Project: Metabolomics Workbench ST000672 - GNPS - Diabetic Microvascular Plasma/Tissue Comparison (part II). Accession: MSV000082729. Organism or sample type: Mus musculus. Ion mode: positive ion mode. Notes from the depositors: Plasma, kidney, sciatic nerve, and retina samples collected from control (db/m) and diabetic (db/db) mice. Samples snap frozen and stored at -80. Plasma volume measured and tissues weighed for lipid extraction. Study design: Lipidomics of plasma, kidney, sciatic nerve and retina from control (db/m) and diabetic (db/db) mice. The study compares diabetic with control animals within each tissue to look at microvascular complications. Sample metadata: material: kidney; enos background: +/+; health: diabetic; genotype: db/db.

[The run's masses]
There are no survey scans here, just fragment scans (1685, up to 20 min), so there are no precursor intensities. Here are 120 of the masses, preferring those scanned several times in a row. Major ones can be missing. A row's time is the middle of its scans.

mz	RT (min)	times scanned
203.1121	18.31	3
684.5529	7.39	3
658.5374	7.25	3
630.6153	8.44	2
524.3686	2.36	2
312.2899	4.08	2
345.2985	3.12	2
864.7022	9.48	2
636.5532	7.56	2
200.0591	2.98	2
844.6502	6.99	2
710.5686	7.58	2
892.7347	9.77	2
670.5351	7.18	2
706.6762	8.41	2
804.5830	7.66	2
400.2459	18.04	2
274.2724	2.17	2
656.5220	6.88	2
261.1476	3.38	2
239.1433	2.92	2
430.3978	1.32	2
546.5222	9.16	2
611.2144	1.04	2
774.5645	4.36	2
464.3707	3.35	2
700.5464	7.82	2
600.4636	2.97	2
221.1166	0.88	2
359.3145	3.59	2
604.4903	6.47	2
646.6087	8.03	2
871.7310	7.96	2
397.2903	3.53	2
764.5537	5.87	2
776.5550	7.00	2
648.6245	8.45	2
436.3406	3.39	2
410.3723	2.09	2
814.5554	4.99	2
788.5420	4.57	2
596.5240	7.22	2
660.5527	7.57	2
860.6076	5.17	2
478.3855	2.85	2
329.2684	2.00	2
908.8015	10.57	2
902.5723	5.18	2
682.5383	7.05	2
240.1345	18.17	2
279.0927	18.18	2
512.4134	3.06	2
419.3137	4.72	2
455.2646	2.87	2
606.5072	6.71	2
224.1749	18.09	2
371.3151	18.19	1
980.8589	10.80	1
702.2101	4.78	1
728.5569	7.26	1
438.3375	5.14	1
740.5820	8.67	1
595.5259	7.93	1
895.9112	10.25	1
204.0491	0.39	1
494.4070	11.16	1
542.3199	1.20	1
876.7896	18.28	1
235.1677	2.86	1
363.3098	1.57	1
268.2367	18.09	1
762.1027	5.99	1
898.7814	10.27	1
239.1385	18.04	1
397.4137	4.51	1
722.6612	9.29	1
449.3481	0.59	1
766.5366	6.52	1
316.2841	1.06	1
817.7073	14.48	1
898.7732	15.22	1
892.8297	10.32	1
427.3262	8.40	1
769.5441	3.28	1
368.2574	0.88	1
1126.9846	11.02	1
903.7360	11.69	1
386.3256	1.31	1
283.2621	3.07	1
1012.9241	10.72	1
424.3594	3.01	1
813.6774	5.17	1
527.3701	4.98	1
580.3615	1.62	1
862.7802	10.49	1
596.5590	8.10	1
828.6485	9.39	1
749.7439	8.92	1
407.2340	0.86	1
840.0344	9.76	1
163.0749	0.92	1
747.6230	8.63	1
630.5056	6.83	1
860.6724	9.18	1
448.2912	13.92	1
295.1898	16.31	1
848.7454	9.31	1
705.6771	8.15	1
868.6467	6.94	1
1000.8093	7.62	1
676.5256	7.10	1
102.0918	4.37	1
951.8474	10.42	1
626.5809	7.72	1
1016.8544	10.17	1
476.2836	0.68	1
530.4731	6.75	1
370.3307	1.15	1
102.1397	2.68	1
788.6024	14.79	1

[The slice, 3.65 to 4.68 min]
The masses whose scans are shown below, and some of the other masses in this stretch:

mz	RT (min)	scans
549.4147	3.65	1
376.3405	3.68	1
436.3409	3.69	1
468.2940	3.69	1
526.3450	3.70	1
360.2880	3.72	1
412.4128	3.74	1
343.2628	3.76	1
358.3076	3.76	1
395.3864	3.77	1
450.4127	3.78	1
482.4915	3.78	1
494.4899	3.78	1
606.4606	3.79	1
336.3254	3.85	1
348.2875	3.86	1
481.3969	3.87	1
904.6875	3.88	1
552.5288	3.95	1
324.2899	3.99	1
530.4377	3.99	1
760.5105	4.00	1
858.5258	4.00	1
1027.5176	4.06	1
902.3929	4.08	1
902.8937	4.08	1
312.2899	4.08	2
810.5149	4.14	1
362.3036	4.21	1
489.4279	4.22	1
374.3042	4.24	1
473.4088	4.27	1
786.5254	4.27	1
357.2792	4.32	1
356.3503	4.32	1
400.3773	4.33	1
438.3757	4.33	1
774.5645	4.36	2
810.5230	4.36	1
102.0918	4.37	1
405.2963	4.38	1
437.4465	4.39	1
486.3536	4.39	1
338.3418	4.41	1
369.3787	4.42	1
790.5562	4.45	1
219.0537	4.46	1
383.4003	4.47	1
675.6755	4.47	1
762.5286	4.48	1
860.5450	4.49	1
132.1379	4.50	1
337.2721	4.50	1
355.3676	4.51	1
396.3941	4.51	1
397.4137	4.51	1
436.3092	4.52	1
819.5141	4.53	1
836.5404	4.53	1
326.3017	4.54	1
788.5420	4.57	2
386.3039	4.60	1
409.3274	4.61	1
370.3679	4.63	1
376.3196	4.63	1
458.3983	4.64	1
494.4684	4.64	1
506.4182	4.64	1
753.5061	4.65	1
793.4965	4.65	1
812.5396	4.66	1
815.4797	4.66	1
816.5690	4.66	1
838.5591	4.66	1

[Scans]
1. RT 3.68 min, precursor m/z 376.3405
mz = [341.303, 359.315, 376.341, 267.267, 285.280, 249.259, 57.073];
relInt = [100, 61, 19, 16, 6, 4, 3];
Ion formula C21H46NO4+; adduct and structure open. This ion alone may not settle the call.

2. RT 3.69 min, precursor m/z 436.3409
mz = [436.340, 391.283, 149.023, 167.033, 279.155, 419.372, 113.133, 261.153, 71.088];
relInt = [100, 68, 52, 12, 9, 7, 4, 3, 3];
Ion C26H46NO4+, likely [M+NH4]+ of C26H42O4; structure open.
Peak formulas, by exact mass:
m/z 113.133 C8H17+
m/z 149.023 C8H5O3+
m/z 167.033 C8H7O4+
m/z 391.283 C24H39O4+ loss of C2H7N
m/z 436.340 C26H46NO4+ precursor

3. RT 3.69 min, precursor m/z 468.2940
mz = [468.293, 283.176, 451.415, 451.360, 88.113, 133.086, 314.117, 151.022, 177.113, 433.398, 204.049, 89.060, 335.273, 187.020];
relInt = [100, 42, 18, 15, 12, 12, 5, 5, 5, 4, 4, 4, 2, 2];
Low-mass fragments fit 133.086 C6H13O3+, 89.060 C4H9O2+, 88.113 C5H14N+. Often a marker: 133.086 (polyethylene glycol unit); isomers are possible.

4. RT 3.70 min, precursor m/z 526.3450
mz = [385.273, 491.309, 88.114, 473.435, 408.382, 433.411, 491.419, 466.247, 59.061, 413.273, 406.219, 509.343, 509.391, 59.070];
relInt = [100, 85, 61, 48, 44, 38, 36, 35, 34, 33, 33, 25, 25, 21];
Losses from the precursor: H2O + NH3 to 491.309. Low-mass fragments fit 59.061 C2H7N2+.

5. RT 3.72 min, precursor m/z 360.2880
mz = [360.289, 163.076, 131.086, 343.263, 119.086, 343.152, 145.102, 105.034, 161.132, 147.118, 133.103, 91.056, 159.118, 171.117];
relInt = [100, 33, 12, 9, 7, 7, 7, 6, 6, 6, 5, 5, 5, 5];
Ion formula C23H38NO2+; adduct and structure open.
Peak formulas, by exact mass:
m/z 105.034 C7H5O+
m/z 119.086 C9H11+
m/z 131.086 C10H11+
m/z 147.118 C11H15+
m/z 159.118 C12H15+
m/z 161.132 C12H17+
m/z 163.076 C10H11O2+
m/z 171.117 C13H15+
m/z 343.263 C23H35O2+ loss of NH3
m/z 360.289 C23H38NO2+ precursor

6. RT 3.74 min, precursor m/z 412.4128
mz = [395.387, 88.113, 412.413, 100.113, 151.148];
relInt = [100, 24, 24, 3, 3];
Ion formula C26H54NO2+; adduct and structure open.
Peak formulas, by exact mass:
m/z 395.387 C26H51O2+ loss of NH3
m/z 412.413 C26H54NO2+ precursor

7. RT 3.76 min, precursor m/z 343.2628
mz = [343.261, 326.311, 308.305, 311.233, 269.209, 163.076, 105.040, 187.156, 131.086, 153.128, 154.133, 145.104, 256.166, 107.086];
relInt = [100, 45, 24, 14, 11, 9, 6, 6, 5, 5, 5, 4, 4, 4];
Low-mass fragments fit 154.133 C8H16N3+, 131.086 C10H11+, 107.086 C8H11+.

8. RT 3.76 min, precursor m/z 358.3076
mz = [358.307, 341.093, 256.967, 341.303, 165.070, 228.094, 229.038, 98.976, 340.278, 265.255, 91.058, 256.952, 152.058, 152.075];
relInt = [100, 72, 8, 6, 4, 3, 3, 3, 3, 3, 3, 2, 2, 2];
Best ion formula, uncertain: C22H41NNaO+. This ion alone may not settle the call.

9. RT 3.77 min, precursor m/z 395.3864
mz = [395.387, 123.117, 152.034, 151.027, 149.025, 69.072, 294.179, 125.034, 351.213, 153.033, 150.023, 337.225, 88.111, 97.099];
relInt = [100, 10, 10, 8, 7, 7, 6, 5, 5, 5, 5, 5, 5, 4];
Best ion formula, uncertain: C26H51O2+.

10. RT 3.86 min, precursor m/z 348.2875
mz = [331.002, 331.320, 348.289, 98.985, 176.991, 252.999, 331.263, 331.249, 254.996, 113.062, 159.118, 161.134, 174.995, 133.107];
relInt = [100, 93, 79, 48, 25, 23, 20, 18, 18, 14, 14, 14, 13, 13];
Best ion formula, uncertain: C22H38NO2+.

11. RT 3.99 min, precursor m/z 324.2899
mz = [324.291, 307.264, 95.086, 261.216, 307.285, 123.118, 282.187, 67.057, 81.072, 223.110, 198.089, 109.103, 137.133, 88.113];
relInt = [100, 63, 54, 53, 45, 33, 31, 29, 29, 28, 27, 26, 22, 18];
Best ion formula, uncertain: C20H38NO2+.

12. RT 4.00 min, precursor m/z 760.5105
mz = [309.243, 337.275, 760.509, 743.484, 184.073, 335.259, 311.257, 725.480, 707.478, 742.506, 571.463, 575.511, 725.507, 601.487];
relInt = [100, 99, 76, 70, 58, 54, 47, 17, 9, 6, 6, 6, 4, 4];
Ion formula C40H75NO10P+; adduct and structure open.
Peak formulas, by exact mass:
m/z 184.073 C5H15NO4P+
m/z 309.243 C19H33O3+
m/z 311.257 C19H35O3+
m/z 335.259 C21H35O3+
m/z 337.275 C21H37O3+
m/z 725.480 C40H70O9P+ loss of H2O + NH3
m/z 742.506 C40H73NO9P+ loss of H2O
m/z 743.484 C40H72O10P+ loss of NH3
m/z 760.509 C40H75NO10P+ precursor

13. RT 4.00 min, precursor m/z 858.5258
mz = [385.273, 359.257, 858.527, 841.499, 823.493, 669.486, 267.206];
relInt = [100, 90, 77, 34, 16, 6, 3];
Best ion formula, uncertain: C48H77NO10P+.
Peak formulas, by exact mass:
m/z 359.257 C23H35O3+
m/z 823.493 C48H72O9P+ loss of H2O + NH3
m/z 841.499 C48H74O10P+ loss of NH3
m/z 858.527 C48H77NO10P+ precursor

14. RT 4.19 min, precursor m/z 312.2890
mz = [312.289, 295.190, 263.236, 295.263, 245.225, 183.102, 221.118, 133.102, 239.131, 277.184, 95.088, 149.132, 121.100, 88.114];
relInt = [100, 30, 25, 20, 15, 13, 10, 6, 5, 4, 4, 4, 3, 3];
Ion formula C19H38NO2+; adduct and structure open.

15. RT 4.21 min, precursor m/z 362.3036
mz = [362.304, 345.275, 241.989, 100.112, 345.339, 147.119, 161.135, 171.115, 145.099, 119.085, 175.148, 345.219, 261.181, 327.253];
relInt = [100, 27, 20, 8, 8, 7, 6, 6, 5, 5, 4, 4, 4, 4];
Ion formula C23H40NO2+; adduct and structure open.

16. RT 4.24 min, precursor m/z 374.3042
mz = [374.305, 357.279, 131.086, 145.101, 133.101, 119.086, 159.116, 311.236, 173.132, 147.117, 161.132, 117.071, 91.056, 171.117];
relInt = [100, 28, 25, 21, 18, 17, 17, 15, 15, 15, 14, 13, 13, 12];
Best ion formula, uncertain: C24H40NO2+.
Peak formulas, by exact mass:
m/z 117.071 C9H9+
m/z 119.086 C9H11+
m/z 131.086 C10H11+
m/z 133.101 C10H13+
m/z 145.101 C11H13+
m/z 147.117 C11H15+
m/z 159.116 C12H15+
m/z 161.132 C12H17+
m/z 171.117 C13H15+
m/z 173.132 C13H17+
m/z 311.236 C22H31O+
m/z 357.279 C24H37O2+ loss of NH3
m/z 374.305 C24H40NO2+ precursor

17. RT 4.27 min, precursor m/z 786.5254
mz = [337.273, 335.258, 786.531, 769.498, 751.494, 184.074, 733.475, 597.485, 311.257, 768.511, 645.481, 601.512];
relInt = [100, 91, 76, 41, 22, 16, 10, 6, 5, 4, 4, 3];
Best ion formula, uncertain: C42H77NO10P+.
Peak formulas, by exact mass:
m/z 184.074 C5H15NO4P+
m/z 311.257 C19H35O3+
m/z 335.258 C21H35O3+
m/z 337.273 C21H37O3+
m/z 751.494 C42H72O9P+ loss of H2O + NH3
m/z 769.498 C42H74O10P+ loss of NH3
m/z 786.531 C42H77NO10P+ precursor

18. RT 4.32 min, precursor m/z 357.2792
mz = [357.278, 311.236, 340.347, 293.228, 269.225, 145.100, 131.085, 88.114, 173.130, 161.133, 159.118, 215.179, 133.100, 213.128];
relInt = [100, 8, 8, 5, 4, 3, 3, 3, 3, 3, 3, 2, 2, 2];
Best ion formula, uncertain: C24H37O2+.

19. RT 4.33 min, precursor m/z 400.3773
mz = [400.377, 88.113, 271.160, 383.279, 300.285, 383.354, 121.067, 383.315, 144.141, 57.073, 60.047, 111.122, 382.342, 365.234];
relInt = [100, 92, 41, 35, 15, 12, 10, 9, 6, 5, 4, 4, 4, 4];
Ion formula C24H50NO3+; adduct and structure open.

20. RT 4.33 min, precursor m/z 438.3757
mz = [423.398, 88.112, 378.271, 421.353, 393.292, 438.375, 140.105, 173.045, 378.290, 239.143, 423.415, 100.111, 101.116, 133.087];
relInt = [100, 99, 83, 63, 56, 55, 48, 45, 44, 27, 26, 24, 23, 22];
Low-mass fragments fit 100.111 C6H14N+, 88.112 C5H14N+.

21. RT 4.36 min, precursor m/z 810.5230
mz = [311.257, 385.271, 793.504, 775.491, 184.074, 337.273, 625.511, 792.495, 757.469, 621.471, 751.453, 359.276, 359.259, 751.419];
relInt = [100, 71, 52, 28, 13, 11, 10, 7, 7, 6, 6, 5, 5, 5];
Ion C44H77NO10P+, likely [M+NH4]+ of C44H73O10P; structure open. Likely class: Glycerophospholipids.
Peak formulas, by exact mass:
m/z 184.074 C5H15NO4P+
m/z 311.257 C19H35O3+
m/z 337.273 C21H37O3+
m/z 359.259 C23H35O3+
m/z 621.471 C37H65O7+
m/z 751.453 C41H68O10P+ loss of C3H9N
m/z 775.491 C44H72O9P+ loss of H2O + NH3
m/z 793.504 C44H74O10P+ loss of NH3

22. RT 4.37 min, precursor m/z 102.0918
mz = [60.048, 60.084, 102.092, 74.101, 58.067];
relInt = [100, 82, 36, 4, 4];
Best ion formula, uncertain: C5H12NO+.

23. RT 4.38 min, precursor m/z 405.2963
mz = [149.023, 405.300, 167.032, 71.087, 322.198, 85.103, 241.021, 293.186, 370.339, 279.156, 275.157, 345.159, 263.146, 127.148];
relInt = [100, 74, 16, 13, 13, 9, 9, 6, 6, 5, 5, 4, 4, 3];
Ion C25H41O4+, likely [M+H]+ of C25H40O4; structure open. Likely class: Benzene and substituted derivatives. A better scan would help confirm this.
Peak formulas, by exact mass:
m/z 149.023 C8H5O3+
m/z 405.300 C25H41O4+ precursor
Candidates for C25H40O4 [M+H]+, with the chance of each:
2-(15-methylhexadecoxycarbonyl)benzoic acid, CC(C)CCCCCCCCCCCCCCOC(=O)c1ccccc1C(=O)O 0.09
2-(14-methylhexadecoxycarbonyl)benzoic acid, CCC(C)CCCCCCCCCCCCCOC(=O)c1ccccc1C(=O)O 0.04
CC(C)CCCCCCOC(=O)c1ccccc1C(=O)OCCCCCC(C)C 0.04
2-heptadecoxycarbonylbenzoic acid, CCCCCCCCCCCCCCCCCOC(=O)c1ccccc1C(=O)O 0.03
none of these 0.80

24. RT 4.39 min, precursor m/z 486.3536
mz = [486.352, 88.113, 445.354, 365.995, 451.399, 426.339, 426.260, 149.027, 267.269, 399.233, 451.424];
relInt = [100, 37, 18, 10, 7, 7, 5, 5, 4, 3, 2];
Low-mass fragments fit 88.113 C5H14N+. Ranked ion formulas (unconfirmed): C30H48NO4+, score 0.11.

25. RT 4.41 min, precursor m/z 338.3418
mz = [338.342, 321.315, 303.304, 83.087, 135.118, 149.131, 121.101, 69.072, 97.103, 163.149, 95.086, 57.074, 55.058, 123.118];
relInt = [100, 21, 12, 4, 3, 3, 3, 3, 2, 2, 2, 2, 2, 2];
Ion formula C22H44NO+; adduct and structure open.
Peak formulas, by exact mass:
m/z 95.086 C7H11+
m/z 121.101 C9H13+
m/z 123.118 C9H15+
m/z 163.149 C12H19+
m/z 303.304 C22H39+ loss of H2O + NH3
m/z 321.315 C22H41O+ loss of NH3
m/z 338.342 C22H44NO+ precursor

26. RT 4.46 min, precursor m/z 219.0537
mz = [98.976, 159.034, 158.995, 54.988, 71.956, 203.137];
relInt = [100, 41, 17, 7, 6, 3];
Likely metal adduct ion.

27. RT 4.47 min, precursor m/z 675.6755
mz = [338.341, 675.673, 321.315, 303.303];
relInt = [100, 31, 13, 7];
Ion formula C44H87N2O2+; adduct and structure open. Likely class: Fatty Acyls.
Peak formulas, by exact mass:
m/z 303.303 C22H39+
m/z 321.315 C22H41O+
m/z 338.341 C22H44NO+
m/z 675.673 C44H87N2O2+ precursor

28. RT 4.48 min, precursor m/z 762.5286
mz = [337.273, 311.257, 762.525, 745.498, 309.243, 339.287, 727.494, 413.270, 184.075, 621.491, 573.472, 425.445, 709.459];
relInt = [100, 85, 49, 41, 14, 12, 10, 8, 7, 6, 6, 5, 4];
Best ion formula, uncertain: C40H77NO10P+.
Peak formulas, by exact mass:
m/z 184.075 C12H10NO+
m/z 309.243 C19H33O3+
m/z 311.257 C19H35O3+
m/z 337.273 C21H37O3+
m/z 413.270 C26H37O4+
m/z 573.472 C33H65O7+
m/z 727.494 C40H72O9P+ loss of H2O + NH3
m/z 745.498 C40H74O10P+ loss of NH3
m/z 762.525 C40H77NO10P+ precursor

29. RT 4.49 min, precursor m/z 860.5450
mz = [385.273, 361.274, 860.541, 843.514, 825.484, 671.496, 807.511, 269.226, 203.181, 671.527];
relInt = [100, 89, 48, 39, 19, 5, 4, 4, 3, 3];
Best ion formula, uncertain: C48H79NO10P+.
Peak formulas, by exact mass:
m/z 361.274 C23H37O3+
m/z 843.514 C48H76O10P+ loss of NH3
m/z 860.541 C48H79NO10P+ precursor

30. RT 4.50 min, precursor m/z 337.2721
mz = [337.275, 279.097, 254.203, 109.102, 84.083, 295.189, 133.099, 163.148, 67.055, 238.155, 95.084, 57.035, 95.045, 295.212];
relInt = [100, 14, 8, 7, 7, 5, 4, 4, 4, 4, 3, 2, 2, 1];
Best ion formula, uncertain: C21H37O3+.

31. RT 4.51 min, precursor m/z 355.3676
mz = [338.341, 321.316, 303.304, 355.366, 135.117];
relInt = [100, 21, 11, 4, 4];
Best ion formula, uncertain: C22H47N2O+.
Peak formulas, by exact mass:
m/z 338.341 C22H44NO+ loss of NH3
m/z 355.366 C22H47N2O+ precursor

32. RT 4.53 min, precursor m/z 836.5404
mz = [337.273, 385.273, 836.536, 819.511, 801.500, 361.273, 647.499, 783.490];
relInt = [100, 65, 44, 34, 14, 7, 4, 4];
Ion C46H79NO10P+, likely [M+NH4]+ of C46H75O10P; structure open. Likely class: Glycerophospholipids.
Peak formulas, by exact mass:
m/z 337.273 C21H37O3+
m/z 361.273 C23H37O3+
m/z 836.536 C46H79NO10P+ precursor

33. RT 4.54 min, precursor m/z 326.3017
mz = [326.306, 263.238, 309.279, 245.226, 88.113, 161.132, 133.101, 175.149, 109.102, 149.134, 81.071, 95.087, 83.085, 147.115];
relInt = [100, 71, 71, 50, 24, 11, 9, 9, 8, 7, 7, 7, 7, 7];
Ion formula C20H40NO2+; adduct and structure open. Likely class: Fatty Acyls.
Peak formulas, by exact mass:
m/z 83.085 C6H11+
m/z 109.102 C8H13+
m/z 133.101 C10H13+
m/z 161.132 C12H17+
m/z 175.149 C13H19+
m/z 245.226 C18H29+
m/z 263.238 C18H31O+
m/z 309.279 C20H37O2+ loss of NH3
m/z 326.306 C20H40NO2+ precursor

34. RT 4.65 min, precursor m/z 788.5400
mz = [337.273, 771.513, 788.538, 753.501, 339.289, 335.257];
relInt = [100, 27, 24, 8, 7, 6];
Ion C42H79NO10P+, likely [M+NH4]+ of C42H75O10P; structure open.
Peak formulas, by exact mass:
m/z 335.257 C21H35O3+
m/z 337.273 C21H37O3+
m/z 339.289 C21H39O3+
m/z 771.513 C42H76O10P+ loss of NH3
m/z 788.538 C42H79NO10P+ precursor

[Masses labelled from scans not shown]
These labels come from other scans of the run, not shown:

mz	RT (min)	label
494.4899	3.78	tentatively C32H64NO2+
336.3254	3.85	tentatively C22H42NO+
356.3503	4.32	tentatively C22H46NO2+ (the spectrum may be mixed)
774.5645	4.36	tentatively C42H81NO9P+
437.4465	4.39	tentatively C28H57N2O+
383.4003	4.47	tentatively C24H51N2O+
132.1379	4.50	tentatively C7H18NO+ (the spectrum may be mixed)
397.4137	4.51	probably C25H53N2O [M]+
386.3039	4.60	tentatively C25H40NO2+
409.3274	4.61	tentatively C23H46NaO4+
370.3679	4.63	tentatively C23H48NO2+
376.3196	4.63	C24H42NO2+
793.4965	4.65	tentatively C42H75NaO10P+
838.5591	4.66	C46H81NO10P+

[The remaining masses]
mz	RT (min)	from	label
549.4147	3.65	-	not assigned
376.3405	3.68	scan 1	probably C21H46NO4+
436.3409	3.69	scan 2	probably C26H42O4 [M+NH4]+
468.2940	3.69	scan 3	not assigned
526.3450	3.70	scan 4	not assigned
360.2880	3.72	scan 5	C23H38NO2+
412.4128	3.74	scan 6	C26H54NO2+
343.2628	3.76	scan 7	not assigned
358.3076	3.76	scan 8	tentatively C22H41NNaO+
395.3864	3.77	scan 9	tentatively C26H51O2+
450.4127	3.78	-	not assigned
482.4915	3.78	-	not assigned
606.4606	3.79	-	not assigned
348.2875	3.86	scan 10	tentatively C22H38NO2+
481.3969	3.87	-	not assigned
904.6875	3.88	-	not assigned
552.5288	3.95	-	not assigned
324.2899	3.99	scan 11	tentatively C20H38NO2+
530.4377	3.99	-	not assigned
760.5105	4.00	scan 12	C40H75NO10P+
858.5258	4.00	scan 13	tentatively C48H77NO10P+
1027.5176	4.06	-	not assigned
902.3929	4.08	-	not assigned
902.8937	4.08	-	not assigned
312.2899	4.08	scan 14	probably C19H38NO2+
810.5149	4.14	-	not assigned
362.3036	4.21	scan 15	probably C23H40NO2+
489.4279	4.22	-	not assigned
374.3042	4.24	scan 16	tentatively C24H40NO2+
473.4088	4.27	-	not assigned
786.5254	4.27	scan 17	tentatively C42H77NO10P+
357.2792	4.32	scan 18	tentatively C24H37O2+
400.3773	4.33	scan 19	probably C24H50NO3+
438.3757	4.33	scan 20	not assigned
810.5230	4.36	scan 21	probably C44H73O10P [M+NH4]+
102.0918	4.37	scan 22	tentatively C5H12NO+
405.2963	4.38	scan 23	probably C25H40O4 [M+H]+
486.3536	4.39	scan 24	not assigned
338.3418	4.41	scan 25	C22H44NO+
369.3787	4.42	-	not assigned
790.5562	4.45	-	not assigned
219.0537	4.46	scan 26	probably a metal adduct ion
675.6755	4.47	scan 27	C44H87N2O2+
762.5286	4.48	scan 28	tentatively C40H77NO10P+
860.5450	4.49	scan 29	tentatively C48H79NO10P+
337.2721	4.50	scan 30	tentatively C21H37O3+
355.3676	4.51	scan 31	tentatively C22H47N2O+
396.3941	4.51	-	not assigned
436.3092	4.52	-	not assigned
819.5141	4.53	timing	probably [M+H]+ of the molecule that gives 836.5404 (C46H75O10P)
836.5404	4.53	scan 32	probably C46H75O10P [M+NH4]+
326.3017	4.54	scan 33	C20H40NO2+
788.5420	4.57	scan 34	probably C42H75O10P [M+NH4]+
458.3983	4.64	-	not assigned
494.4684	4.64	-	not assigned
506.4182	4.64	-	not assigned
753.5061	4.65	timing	probably [M+H-H2O]+ of the molecule that gives 788.5420 (C42H75O10P)
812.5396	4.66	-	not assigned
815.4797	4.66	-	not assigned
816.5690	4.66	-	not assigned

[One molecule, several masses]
- At 4.53 min, 2 masses probably come from one molecule, C46H75O10P: 836.5404 [M+NH4]+ and 819.5141 [M+H]+.
- At 4.57 min, 2 masses probably come from one molecule, C42H75O10P: 788.5420 [M+NH4]+ and 753.5061 [M+H-H2O]+.